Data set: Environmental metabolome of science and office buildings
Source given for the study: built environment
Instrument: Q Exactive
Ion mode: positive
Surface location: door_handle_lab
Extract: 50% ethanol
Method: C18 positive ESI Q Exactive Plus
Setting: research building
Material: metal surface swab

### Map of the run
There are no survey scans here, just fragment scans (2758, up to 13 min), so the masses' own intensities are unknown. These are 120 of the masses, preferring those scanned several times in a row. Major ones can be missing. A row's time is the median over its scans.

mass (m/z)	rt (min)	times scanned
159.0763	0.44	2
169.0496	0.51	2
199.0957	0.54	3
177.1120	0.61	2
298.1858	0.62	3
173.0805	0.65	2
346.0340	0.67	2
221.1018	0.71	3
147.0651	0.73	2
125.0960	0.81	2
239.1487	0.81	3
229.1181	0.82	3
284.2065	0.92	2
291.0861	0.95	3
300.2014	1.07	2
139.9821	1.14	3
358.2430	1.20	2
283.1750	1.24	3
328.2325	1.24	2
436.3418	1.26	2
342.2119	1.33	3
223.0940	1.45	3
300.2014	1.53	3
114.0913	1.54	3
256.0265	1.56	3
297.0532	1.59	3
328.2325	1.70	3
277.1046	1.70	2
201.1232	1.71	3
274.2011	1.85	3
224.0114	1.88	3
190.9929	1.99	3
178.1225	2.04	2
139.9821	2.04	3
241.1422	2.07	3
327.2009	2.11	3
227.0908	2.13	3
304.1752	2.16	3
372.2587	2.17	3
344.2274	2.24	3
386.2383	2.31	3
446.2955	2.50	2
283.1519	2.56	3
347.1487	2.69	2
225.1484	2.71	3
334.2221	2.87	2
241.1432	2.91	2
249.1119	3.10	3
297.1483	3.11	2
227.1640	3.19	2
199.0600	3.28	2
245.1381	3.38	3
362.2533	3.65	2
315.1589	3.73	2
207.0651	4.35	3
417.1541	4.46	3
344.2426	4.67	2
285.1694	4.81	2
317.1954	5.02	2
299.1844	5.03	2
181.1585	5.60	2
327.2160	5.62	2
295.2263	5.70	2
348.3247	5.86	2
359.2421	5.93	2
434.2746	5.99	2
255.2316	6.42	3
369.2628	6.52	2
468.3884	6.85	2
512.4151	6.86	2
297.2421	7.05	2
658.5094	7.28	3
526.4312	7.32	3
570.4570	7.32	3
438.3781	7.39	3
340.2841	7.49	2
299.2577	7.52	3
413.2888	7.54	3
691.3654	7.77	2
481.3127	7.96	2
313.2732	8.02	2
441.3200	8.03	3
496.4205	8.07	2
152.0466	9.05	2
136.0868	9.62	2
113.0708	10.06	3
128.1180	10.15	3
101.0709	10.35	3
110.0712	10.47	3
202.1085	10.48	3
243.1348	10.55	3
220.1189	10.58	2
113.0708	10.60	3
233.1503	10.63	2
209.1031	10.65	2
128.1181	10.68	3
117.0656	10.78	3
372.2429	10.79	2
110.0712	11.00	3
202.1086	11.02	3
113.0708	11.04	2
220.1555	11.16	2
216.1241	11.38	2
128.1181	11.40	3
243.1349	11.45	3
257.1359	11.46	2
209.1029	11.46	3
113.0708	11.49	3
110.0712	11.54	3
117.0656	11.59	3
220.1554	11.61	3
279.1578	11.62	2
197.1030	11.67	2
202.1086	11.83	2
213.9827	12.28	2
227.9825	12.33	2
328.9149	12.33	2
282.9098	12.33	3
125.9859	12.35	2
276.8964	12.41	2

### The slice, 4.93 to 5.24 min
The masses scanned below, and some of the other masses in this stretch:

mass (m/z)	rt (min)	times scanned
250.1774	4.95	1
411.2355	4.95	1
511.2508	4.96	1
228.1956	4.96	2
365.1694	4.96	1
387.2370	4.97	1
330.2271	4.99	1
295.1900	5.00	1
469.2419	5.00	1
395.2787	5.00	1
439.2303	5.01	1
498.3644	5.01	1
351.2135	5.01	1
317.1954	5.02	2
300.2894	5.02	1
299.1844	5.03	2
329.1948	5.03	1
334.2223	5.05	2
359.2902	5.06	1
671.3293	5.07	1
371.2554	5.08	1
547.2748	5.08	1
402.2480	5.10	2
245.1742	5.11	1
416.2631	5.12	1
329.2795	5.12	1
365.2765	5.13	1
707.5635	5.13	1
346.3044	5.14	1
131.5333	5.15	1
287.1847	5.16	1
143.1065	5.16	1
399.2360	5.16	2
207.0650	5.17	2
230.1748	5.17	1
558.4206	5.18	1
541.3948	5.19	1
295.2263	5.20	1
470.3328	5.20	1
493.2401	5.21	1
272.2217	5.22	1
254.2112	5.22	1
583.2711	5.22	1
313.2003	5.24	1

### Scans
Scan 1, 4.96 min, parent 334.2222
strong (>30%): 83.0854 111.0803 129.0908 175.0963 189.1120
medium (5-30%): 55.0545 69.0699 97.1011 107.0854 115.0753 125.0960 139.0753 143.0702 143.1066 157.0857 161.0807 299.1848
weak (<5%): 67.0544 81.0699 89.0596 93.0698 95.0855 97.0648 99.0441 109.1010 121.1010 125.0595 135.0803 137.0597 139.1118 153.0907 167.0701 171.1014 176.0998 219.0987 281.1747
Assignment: Likely formula C16H28O6 ([M+NH4]+, ion C16H32NO6+).
Peak assignments: 55.0545 = C4H7+ | 69.0699 = C5H9+ | 81.0699 = C6H9+ | 83.0854 = C6H11+ | 93.0698 = C7H9+ | 95.0855 = C7H11+ | 97.1011 = C7H13+ | 107.0854 = C8H11+ | 111.0803 = C7H11O+ | 115.0753 = C6H11O2+ | 121.1010 = C9H13+ | 125.0960 = C8H13O+ | 129.0908 = C7H13O2+ | 139.0753 = C8H11O2+ | 143.0702 = C7H11O3+ | 143.1066 = C8H15O2+ | 157.0857 = C8H13O3+ | 161.0807 = C7H13O4+ | 171.1014 = C9H15O3+ | 175.0963 = C8H15O4+ | 189.1120 = C9H17O4+ | 281.1747 = C16H25O4+ (loss of 2 H2O + NH3) | 299.1848 = C16H27O5+ (loss of H2O + NH3)

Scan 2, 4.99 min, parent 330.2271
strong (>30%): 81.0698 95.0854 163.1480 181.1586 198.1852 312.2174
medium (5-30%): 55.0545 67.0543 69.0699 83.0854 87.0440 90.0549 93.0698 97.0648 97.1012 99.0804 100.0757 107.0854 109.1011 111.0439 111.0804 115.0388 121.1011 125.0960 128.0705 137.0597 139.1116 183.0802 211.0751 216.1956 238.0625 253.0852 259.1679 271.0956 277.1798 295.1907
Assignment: The ion is C17H32NO5+.
Peak assignments: 55.0545 = C4H7+ | 67.0543 = C5H7+ | 69.0699 = C5H9+ | 81.0698 = C6H9+ | 83.0854 = C6H11+ | 87.0440 = C4H7O2+ | 90.0549 = C3H8NO2+ | 93.0698 = C7H9+ | 95.0854 = C7H11+ | 97.0648 = C6H9O+ | 97.1012 = C7H13+ | 99.0804 = C6H11O+ | 100.0757 = C5H10NO+ | 107.0854 = C8H11+ | 109.1011 = C8H13+ | 111.0439 = C6H7O2+ | 111.0804 = C7H11O+ | 115.0388 = C5H7O3+ | 121.1011 = C9H13+ | 125.0960 = C8H13O+ | 128.0705 = C6H10NO2+ | 137.0597 = C8H9O2+ | 139.1116 = C9H15O+ | 163.1480 = C12H19+ | 181.1586 = C12H21O+ | 198.1852 = C12H24NO+ | 216.1956 = C12H26NO2+ | 277.1798 = C17H25O3+ (loss of 2 H2O + NH3) | 295.1907 = C17H27O4+ (loss of H2O + NH3) | 312.2174 = C17H30NO4+ (loss of H2O)

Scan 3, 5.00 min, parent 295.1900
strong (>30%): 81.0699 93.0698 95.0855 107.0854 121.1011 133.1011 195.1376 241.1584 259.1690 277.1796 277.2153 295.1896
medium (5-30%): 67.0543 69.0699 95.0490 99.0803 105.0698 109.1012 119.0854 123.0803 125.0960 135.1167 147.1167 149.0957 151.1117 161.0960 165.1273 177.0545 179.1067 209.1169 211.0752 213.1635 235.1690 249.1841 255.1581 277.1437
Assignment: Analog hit: FA 18:2;O3 | [M+H-H2O]+ | delta -16.0313 | -CH4. That gives C17H27O4+. The scaffold is a hypothesis.
Peak assignments: 67.0543 = C5H7+ | 69.0699 = C5H9+ | 81.0699 = C6H9+ | 93.0698 = C7H9+ | 95.0490 = C6H7O+ | 95.0855 = C7H11+ | 105.0698 = C8H9+ | 107.0854 = C8H11+ | 109.1012 = C8H13+ | 119.0854 = C9H11+ | 121.1011 = C9H13+ | 123.0803 = C8H11O+ | 125.0960 = C8H13O+ | 133.1011 = C10H13+ | 135.1167 = C10H15+ | 147.1167 = C11H15+ | 149.0957 = C10H13O+ | 151.1117 = C10H15O+ | 161.0960 = C11H13O+ | 165.1273 = C11H17O+ | 179.1067 = C11H15O2+ | 195.1376 = C12H19O2+ | 213.1635 = C16H21+ | 235.1690 = C15H23O2+ (loss of C2H4O2) | 241.1584 = C17H21O+ (loss of 3 H2O) | 259.1690 = C17H23O2+ (loss of 2 H2O) | 277.1796 = C17H25O3+ (loss of H2O) | 295.1896 = C17H27O4+ (precursor)

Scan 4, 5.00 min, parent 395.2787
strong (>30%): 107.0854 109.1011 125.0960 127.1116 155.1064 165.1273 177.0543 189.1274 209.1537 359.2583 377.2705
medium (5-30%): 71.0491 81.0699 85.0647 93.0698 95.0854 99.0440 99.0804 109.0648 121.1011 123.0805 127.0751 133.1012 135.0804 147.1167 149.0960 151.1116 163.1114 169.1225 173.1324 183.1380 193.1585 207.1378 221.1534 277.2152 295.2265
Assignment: The ion is C23H39O5+.
Peak assignments: 71.0491 = C4H7O+ | 81.0699 = C6H9+ | 85.0647 = C5H9O+ | 93.0698 = C7H9+ | 95.0854 = C7H11+ | 99.0440 = C5H7O2+ | 99.0804 = C6H11O+ | 107.0854 = C8H11+ | 109.0648 = C7H9O+ | 109.1011 = C8H13+ | 121.1011 = C9H13+ | 123.0805 = C8H11O+ | 125.0960 = C8H13O+ | 127.0751 = C7H11O2+ | 127.1116 = C8H15O+ | 133.1012 = C10H13+ | 135.0804 = C9H11O+ | 147.1167 = C11H15+ | 149.0960 = C10H13O+ | 151.1116 = C10H15O+ | 155.1064 = C9H15O2+ | 163.1114 = C11H15O+ | 165.1273 = C11H17O+ | 169.1225 = C10H17O2+ | 173.1324 = C13H17+ | 177.0543 = C10H9O3+ | 183.1380 = C11H19O2+ | 189.1274 = C13H17O+ | 193.1585 = C13H21O+ | 207.1378 = C13H19O2+ | 209.1537 = C13H21O2+ | 221.1534 = C14H21O2+ | 277.2152 = C18H29O2+ | 295.2265 = C18H31O3+ | 359.2583 = C23H35O3+ (loss of 2 H2O)

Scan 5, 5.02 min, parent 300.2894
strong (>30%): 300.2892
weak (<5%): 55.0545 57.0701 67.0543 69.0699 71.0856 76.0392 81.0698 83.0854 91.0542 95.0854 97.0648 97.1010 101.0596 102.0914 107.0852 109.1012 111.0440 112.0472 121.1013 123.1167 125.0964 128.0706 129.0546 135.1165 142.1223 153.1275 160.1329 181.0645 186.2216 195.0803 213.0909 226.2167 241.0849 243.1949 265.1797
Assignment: The ion is C18H38NO2+.
Peak assignments: 55.0545 = C4H7+ | 57.0701 = C4H9+ | 67.0543 = C5H7+ | 69.0699 = C5H9+ | 71.0856 = C5H11+ | 76.0392 = C2H6NO2+ | 81.0698 = C6H9+ | 83.0854 = C6H11+ | 91.0542 = C7H7+ | 95.0854 = C7H11+ | 97.0648 = C6H9O+ | 97.1010 = C7H13+ | 101.0596 = C5H9O2+ | 102.0914 = C5H12NO+ | 107.0852 = C8H11+ | 109.1012 = C8H13+ | 121.1013 = C9H13+ | 123.1167 = C9H15+ | 125.0964 = C8H13O+ | 135.1165 = C10H15+ | 142.1223 = C8H16NO+ | 153.1275 = C10H17O+ | 160.1329 = C8H18NO2+ | 186.2216 = C12H28N+ | 226.2167 = C14H28NO+ (loss of C4H10O) | 300.2892 = C18H38NO2+ (precursor)

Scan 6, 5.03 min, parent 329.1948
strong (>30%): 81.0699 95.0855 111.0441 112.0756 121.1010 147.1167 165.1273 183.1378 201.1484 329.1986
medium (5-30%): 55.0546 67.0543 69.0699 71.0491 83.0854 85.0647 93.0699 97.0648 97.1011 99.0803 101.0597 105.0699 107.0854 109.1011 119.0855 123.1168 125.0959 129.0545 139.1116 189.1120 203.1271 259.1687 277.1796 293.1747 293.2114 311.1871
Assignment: The ion is C17H29O6+.
Peak assignments: 55.0546 = C4H7+ | 67.0543 = C5H7+ | 69.0699 = C5H9+ | 71.0491 = C4H7O+ | 81.0699 = C6H9+ | 83.0854 = C6H11+ | 85.0647 = C5H9O+ | 93.0699 = C7H9+ | 95.0855 = C7H11+ | 97.0648 = C6H9O+ | 97.1011 = C7H13+ | 99.0803 = C6H11O+ | 101.0597 = C5H9O2+ | 105.0699 = C8H9+ | 107.0854 = C8H11+ | 109.1011 = C8H13+ | 111.0441 = C6H7O2+ | 119.0855 = C9H11+ | 121.1010 = C9H13+ | 123.1168 = C9H15+ | 125.0959 = C8H13O+ | 129.0545 = C6H9O3+ | 139.1116 = C9H15O+ | 147.1167 = C11H15+ | 165.1273 = C11H17O+ | 183.1378 = C11H19O2+ | 189.1120 = C9H17O4+ | 201.1484 = C11H21O3+ | 203.1271 = C10H19O4+ | 293.1747 = C17H25O4+ (loss of 2 H2O) | 329.1986 = C17H29O6+ (precursor)

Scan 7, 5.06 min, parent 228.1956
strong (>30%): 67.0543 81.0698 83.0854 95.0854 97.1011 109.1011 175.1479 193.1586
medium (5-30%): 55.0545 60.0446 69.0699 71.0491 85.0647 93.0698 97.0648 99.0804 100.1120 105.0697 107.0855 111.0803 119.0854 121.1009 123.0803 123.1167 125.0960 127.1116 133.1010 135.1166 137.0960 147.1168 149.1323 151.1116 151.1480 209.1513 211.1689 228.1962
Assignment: The ion is C13H26NO2+. Likely class: Fatty Acyls.
Peak assignments: 55.0545 = C4H7+ | 60.0446 = C2H6NO+ | 67.0543 = C5H7+ | 69.0699 = C5H9+ | 71.0491 = C4H7O+ | 81.0698 = C6H9+ | 83.0854 = C6H11+ | 85.0647 = C5H9O+ | 93.0698 = C7H9+ | 95.0854 = C7H11+ | 97.0648 = C6H9O+ | 97.1011 = C7H13+ | 99.0804 = C6H11O+ | 100.1120 = C6H14N+ | 105.0697 = C8H9+ | 107.0855 = C8H11+ | 109.1011 = C8H13+ | 111.0803 = C7H11O+ | 119.0854 = C9H11+ | 121.1009 = C9H13+ | 123.0803 = C8H11O+ | 123.1167 = C9H15+ | 125.0960 = C8H13O+ | 127.1116 = C8H15O+ | 133.1010 = C10H13+ | 135.1166 = C10H15+ | 147.1168 = C11H15+ | 149.1323 = C11H17+ | 151.1116 = C10H15O+ | 151.1480 = C11H19+ (loss of C2H7NO2) | 175.1479 = C13H19+ (loss of 2 H2O + NH3) | 193.1586 = C13H21O+ (loss of H2O + NH3) | 211.1689 = C13H23O2+ (loss of NH3) | 228.1962 = C13H26NO2+ (precursor)

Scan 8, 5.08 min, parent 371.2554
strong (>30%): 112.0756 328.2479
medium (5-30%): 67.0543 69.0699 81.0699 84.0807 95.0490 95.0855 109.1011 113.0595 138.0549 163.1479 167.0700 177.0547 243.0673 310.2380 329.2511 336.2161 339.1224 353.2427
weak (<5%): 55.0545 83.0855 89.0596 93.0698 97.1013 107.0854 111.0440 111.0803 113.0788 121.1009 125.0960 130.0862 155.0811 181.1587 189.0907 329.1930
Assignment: Low-mass fragments fit 163.1479 C12H19+, 138.0549 C7H8NO2+, 113.0595 C6H9O2+, 112.0756 C6H10NO+, 109.1011 C8H13+, 95.0855 C7H11+, 95.0490 C6H7O+, 84.0807 C5H10N+, 81.0699 C6H9+, 69.0699 C5H9+, 67.0543 C5H7+. No confident formula. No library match.

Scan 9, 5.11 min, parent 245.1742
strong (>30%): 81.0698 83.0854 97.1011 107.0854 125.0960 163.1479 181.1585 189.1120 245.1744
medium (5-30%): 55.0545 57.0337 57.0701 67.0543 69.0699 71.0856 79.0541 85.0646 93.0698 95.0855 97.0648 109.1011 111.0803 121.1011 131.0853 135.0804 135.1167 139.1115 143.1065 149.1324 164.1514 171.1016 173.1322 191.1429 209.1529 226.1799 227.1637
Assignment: [M+H]+ of Brassylic acid (C13H24O4); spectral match. O=C(O)CCCCCCCCCCCC(=O)O Chain isomers are possible. Class: Lipids and lipid-like molecules > Fatty Acyls.
Peak assignments: 55.0545 = C4H7+ | 57.0701 = C4H9+ | 67.0543 = C5H7+ | 69.0699 = C5H9+ | 71.0856 = C5H11+ | 79.0541 = C6H7+ | 81.0698 = C6H9+ | 83.0854 = C6H11+ | 85.0646 = C5H9O+ | 93.0698 = C7H9+ | 95.0855 = C7H11+ | 97.0648 = C6H9O+ | 97.1011 = C7H13+ | 107.0854 = C8H11+ | 109.1011 = C8H13+ | 111.0803 = C7H11O+ | 121.1011 = C9H13+ | 125.0960 = C8H13O+ | 131.0853 = C10H11+ | 135.1167 = C10H15+ | 139.1115 = C9H15O+ | 143.1065 = C8H15O2+ | 149.1324 = C11H17+ | 163.1479 = C12H19+ | 173.1322 = C13H17+ | 181.1585 = C12H21O+ (loss of CH2O2 + H2O) | 191.1429 = C13H19O+ (loss of 3 H2O) | 209.1529 = C13H21O2+ (loss of 2 H2O) | 227.1637 = C13H23O3+ (loss of H2O) | 245.1744 = C13H25O4+ (precursor)

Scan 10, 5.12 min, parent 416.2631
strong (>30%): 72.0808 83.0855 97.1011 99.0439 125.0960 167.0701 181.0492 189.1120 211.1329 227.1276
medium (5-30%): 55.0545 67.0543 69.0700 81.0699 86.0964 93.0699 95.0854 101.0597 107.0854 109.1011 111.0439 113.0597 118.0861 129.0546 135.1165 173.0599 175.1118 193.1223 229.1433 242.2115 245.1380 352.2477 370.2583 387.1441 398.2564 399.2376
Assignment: Ion formula probably C21H38NO7+.
Peak assignments: 55.0545 = C4H7+ | 67.0543 = C5H7+ | 69.0700 = C5H9+ | 81.0699 = C6H9+ | 83.0855 = C6H11+ | 93.0699 = C7H9+ | 95.0854 = C7H11+ | 97.1011 = C7H13+ | 99.0439 = C5H7O2+ | 101.0597 = C5H9O2+ | 107.0854 = C8H11+ | 109.1011 = C8H13+ | 111.0439 = C6H7O2+ | 113.0597 = C6H9O2+ | 125.0960 = C8H13O+ | 129.0546 = C6H9O3+ | 135.1165 = C10H15+ | 167.0701 = C9H11O3+ | 173.0599 = C11H9O2+ | 175.1118 = C12H15O+ | 181.0492 = C9H9O4+ | 189.1120 = C9H17O4+ | 193.1223 = C12H17O2+ | 211.1329 = C12H19O3+ | 227.1276 = C12H19O4+ | 229.1433 = C12H21O4+ | 242.2115 = C14H28NO2+ | 245.1380 = C12H21O5+ | 352.2477 = C20H34NO4+ (loss of CH2O2 + H2O) | 370.2583 = C20H36NO5+ (loss of CH2O2) | 399.2376 = C21H35O7+ (loss of NH3)

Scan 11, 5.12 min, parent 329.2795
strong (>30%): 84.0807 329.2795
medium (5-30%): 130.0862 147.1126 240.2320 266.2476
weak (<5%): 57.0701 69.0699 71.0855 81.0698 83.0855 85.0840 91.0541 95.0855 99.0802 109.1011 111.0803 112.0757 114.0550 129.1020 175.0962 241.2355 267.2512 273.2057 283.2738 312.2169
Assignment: C18H36N2O3, [M+H]+: Lauroyl Lysine or an isomer (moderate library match). C(CCCCCCC)CCCC(=O)NCCCCC(N)C(=O)O The isomer Lys-C12:0 fits about as well. (Organic acids and derivatives / Carboxylic acids and derivatives).
Peak assignments: 84.0807 = C5H10N+ | 129.1020 = C6H13N2O+ | 130.0862 = C6H12NO2+ | 147.1126 = C6H15N2O2+ | 266.2476 = C17H32NO+ (loss of CH5NO2) | 329.2795 = C18H37N2O3+ (precursor)

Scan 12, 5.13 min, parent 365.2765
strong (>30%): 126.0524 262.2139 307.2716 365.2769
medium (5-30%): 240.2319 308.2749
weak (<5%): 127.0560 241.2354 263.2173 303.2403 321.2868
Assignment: Lauramidopropyl betaine, CCCCCCCCCCCC(=O)NCCC[N+](C)(C)CC(=O)[O-] or a close isomer (C19H38N2O3, [M+Na]+). Likely class: Carboxylic acids and derivatives.
Peak assignments: 126.0524 = C4H9NNaO2+ | 240.2319 = C15H30NO+ | 262.2139 = C15H29NNaO+ | 307.2716 = C17H36N2NaO+ (loss of C2H2O2) | 365.2769 = C19H38N2NaO3+ (precursor)

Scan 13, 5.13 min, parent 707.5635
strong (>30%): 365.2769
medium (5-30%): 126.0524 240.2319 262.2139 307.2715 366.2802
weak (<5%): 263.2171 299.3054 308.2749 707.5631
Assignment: Appears at about the same time as scan 12, and the two masses fit one molecule, C19H38N2O3, as [M+Na]+ there and [2M+Na]+ here. So this ion is probably C38H76N4NaO6+.
Peak assignments: 126.0524 = C4H9NNaO2+ | 240.2319 = C15H30NO+ | 262.2139 = C15H29NNaO+ | 307.2715 = C17H36N2NaO+ | 365.2769 = C19H38N2NaO3+ | 707.5631 = C38H76N4NaO6+ (precursor)

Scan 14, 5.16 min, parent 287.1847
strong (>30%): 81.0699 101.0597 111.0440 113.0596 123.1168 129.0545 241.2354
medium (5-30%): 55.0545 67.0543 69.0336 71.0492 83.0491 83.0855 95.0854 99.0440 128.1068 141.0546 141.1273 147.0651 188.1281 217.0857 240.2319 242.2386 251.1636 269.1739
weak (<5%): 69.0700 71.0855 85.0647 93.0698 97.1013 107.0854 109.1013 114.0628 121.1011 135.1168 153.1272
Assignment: The ion is C15H27O5+.
Peak assignments: 55.0545 = C4H7+ | 67.0543 = C5H7+ | 69.0336 = C4H5O+ | 69.0700 = C5H9+ | 71.0492 = C4H7O+ | 81.0699 = C6H9+ | 83.0491 = C5H7O+ | 83.0855 = C6H11+ | 93.0698 = C7H9+ | 95.0854 = C7H11+ | 99.0440 = C5H7O2+ | 101.0597 = C5H9O2+ | 111.0440 = C6H7O2+ | 113.0596 = C6H9O2+ | 123.1168 = C9H15+ | 129.0545 = C6H9O3+ | 141.0546 = C7H9O3+ | 141.1273 = C9H17O+ | 147.0651 = C6H11O4+ | 153.1272 = C10H17O+ | 251.1636 = C15H23O3+ (loss of 2 H2O) | 269.1739 = C15H25O4+ (loss of H2O)

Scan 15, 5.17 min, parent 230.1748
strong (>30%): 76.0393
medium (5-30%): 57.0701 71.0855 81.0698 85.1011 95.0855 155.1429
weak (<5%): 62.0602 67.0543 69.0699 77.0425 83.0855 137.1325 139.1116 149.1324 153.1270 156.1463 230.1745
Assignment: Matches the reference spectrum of Gly-C10:0. Formula C12H23NO3, ion [M+H]+, structure CCCCCCCCCC(=O)NCC(=O)O. (Organic acids and derivatives / Carboxylic acids and derivatives).
Peak assignments: 57.0701 = C4H9+ (*CCCC) | 67.0543 = C5H7+ | 69.0699 = C5H9+ | 71.0855 = C5H11+ (*CCCCC) | 76.0393 = C2H6NO2+ | 81.0698 = C6H9+ | 83.0855 = C6H11+ | 85.1011 = C6H13+ (*CCCCCC) | 95.0855 = C7H11+ | 137.1325 = C10H17+ (loss of C2H7NO3) | 155.1429 = C10H19O+ (*C(=O)CCCCCCCCC) | 230.1745 = C12H24NO3+ (precursor)

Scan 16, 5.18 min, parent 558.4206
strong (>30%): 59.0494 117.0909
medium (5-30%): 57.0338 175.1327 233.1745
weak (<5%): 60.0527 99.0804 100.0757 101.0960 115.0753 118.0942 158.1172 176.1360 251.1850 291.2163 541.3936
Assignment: C27H56O10, seen as [M+NH4]+; assigned to PPG (9), CC(O)COC(C)COC(C)COC(C)COC(C)COC(C)COC(C)COC(C)COC(C)CO. Likely class: Organooxygen compounds.
Candidates for C27H56O10 [M+NH4]+, with the chance of each: PPG (9), CC(O)COC(C)COC(C)COC(C)COC(C)COC(C)COC(C)COC(C)COC(C)CO: 0.97 | none of these: 0.03
Peak assignments: 57.0338 = C3H5O+ | 59.0494 = C3H7O+ | 115.0753 = C6H11O2+ | 117.0909 = C6H13O2+ | 175.1327 = C9H19O3+ | 233.1745 = C12H25O4+

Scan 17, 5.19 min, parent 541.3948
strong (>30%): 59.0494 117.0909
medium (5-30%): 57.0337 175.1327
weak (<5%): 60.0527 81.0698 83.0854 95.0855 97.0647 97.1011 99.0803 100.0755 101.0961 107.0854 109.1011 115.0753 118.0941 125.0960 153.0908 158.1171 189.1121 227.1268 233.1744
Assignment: Comes out with scan 16, and together they fit one molecule, C27H56O10, as [M+NH4]+ there and [M+H]+ here. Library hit: PPG (9); C27H56O10; [M+H]+; CC(O)COC(C)COC(C)COC(C)COC(C)COC(C)COC(C)COC(C)COC(C)CO. (Organooxygen compounds).
Peak assignments: 57.0337 = C3H5O+ | 59.0494 = C3H7O+ | 99.0803 = C6H11O+ | 101.0961 = C6H13O+ | 115.0753 = C6H11O2+ | 117.0909 = C6H13O2+ | 175.1327 = C9H19O3+ | 233.1744 = C12H25O4+

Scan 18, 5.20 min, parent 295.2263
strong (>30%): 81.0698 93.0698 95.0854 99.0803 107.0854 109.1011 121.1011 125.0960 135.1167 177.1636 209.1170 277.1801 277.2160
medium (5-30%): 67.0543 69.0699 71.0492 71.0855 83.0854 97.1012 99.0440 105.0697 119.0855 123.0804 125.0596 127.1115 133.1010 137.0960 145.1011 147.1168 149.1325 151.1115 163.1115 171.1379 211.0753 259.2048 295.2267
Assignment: Likely formula C18H30O3 ([M+H]+, ion C18H31O3+).
Peak assignments: 67.0543 = C5H7+ | 69.0699 = C5H9+ | 71.0492 = C4H7O+ | 71.0855 = C5H11+ | 81.0698 = C6H9+ | 83.0854 = C6H11+ | 93.0698 = C7H9+ | 95.0854 = C7H11+ | 97.1012 = C7H13+ | 99.0440 = C5H7O2+ | 99.0803 = C6H11O+ | 105.0697 = C8H9+ | 107.0854 = C8H11+ | 109.1011 = C8H13+ | 119.0855 = C9H11+ | 121.1011 = C9H13+ | 123.0804 = C8H11O+ | 125.0596 = C7H9O2+ | 125.0960 = C8H13O+ | 127.1115 = C8H15O+ | 133.1010 = C10H13+ | 135.1167 = C10H15+ | 137.0960 = C9H13O+ | 145.1011 = C11H13+ | 147.1168 = C11H15+ | 149.1325 = C11H17+ | 151.1115 = C10H15O+ | 163.1115 = C11H15O+ | 171.1379 = C10H19O2+ | 177.1636 = C13H21+ | 209.1170 = C12H17O3+ (loss of C6H14) | 259.2048 = C18H27O+ (loss of 2 H2O) | 277.2160 = C18H29O2+ (loss of H2O) | 295.2267 = C18H31O3+ (precursor)

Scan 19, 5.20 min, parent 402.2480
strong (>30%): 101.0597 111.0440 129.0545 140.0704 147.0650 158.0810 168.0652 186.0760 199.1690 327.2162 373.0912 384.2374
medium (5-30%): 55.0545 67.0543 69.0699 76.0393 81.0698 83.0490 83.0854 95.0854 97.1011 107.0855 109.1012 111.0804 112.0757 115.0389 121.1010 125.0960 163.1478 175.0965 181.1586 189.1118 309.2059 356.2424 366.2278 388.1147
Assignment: Likely formula C20H35NO7 ([M+H]+, ion C20H36NO7+). Likely class: Carboxylic acids and derivatives.
Peak assignments: 55.0545 = C4H7+ | 67.0543 = C5H7+ | 69.0699 = C5H9+ | 76.0393 = C2H6NO2+ | 81.0698 = C6H9+ | 83.0490 = C5H7O+ | 83.0854 = C6H11+ | 95.0854 = C7H11+ | 97.1011 = C7H13+ | 101.0597 = C5H9O2+ | 107.0855 = C8H11+ | 109.1012 = C8H13+ | 111.0440 = C6H7O2+ | 111.0804 = C7H11O+ | 112.0757 = C6H10NO+ | 115.0389 = C5H7O3+ | 121.1010 = C9H13+ | 125.0960 = C8H13O+ | 129.0545 = C6H9O3+ | 140.0704 = C7H10NO2+ | 147.0650 = C6H11O4+ | 158.0810 = C7H12NO3+ | 163.1478 = C12H19+ | 168.0652 = C8H10NO3+ | 175.0965 = C8H15O4+ | 181.1586 = C12H21O+ | 186.0760 = C8H12NO4+ | 189.1118 = C9H17O4+ | 199.1690 = C12H23O2+ | 309.2059 = C18H29O4+ (loss of C2H7NO3) | 327.2162 = C18H31O5+ (loss of C2H5NO2) | 356.2424 = C19H34NO5+ (loss of CH2O2) | 366.2278 = C20H32NO5+ (loss of 2 H2O) | 384.2374 = C20H34NO6+ (loss of H2O)

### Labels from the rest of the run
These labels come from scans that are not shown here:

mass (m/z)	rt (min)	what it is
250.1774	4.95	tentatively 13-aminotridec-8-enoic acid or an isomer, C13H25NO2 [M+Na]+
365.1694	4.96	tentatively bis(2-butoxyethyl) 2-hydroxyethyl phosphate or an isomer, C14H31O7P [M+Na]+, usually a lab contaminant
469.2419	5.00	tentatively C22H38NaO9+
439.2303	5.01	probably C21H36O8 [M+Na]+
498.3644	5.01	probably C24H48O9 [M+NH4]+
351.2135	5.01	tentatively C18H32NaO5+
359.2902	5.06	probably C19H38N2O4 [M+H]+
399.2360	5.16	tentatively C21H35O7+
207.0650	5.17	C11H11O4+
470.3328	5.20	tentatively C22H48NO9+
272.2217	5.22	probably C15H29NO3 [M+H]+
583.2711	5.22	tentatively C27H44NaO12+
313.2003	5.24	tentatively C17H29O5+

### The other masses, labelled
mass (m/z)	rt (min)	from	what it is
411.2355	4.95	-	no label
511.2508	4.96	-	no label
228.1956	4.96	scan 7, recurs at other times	C13H26NO2+ (perhaps background, or a peak's tail)
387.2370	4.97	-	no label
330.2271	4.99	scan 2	C17H32NO5+
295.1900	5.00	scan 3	C17H27O4+
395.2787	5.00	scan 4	C23H39O5+
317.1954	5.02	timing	probably [M+H]+ of the molecule that gives 334.2223 (C16H28O6)
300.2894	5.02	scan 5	C18H38NO2+
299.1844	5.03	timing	probably [M+H-H2O]+ of the molecule that gives 334.2223 (C16H28O6)
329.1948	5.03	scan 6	C17H29O6+
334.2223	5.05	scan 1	probably C16H28O6 [M+NH4]+
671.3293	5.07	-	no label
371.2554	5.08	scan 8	no label
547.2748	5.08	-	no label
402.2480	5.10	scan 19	probably C20H35NO7 [M+H]+
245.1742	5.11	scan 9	putatively Brassylic acid or an isomer, C13H24O4 [M+H]+, usually a lab contaminant
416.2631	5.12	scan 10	tentatively C21H38NO7+
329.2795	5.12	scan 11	tentatively Lauroyl Lysine or an isomer, C18H36N2O3 [M+H]+
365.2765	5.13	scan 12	Lauramidopropyl betaine or an isomer, C19H38N2O3 [M+Na]+, usually a lab contaminant
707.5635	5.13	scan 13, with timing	probably [2M+Na]+ of the molecule that gives 365.2765 (Lauramidopropyl betaine or an isomer), usually a lab contaminant
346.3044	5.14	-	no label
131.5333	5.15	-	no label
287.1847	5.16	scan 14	C15H27O5+
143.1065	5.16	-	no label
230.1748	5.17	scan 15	putatively Gly-C10:0, C12H23NO3 [M+H]+
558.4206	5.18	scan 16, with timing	probably [M+NH4]+ of the molecule that gives 541.3948 (putatively PPG (9)), usually a lab contaminant
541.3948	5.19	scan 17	putatively PPG (9), C27H56O10 [M+H]+, usually a lab contaminant
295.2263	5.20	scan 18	probably C18H30O3 [M+H]+
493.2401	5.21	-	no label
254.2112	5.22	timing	probably [M+H-H2O]+ of the molecule that gives 272.2217 (C15H29NO3)

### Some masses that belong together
- At 5.05 min, 3 masses probably come from one molecule, C16H28O6: 334.2223 [M+NH4]+, 317.1954 [M+H]+ and 299.1844 [M+H-H2O]+.
- At 5.13 min, 2 masses probably come from one molecule, Lauramidopropyl betaine or an isomer (C19H38N2O3), usually a lab contaminant: 365.2765 [M+Na]+ and 707.5635 [2M+Na]+.
- At 5.19 min, 2 masses probably come from one molecule, putatively PPG (9) (C27H56O10), usually a lab contaminant: 541.3948 [M+H]+ and 558.4206 [M+NH4]+.
- At 5.22 min, 2 masses probably come from one molecule, C15H29NO3: 272.2217 [M+H]+ and 254.2112 [M+H-H2O]+.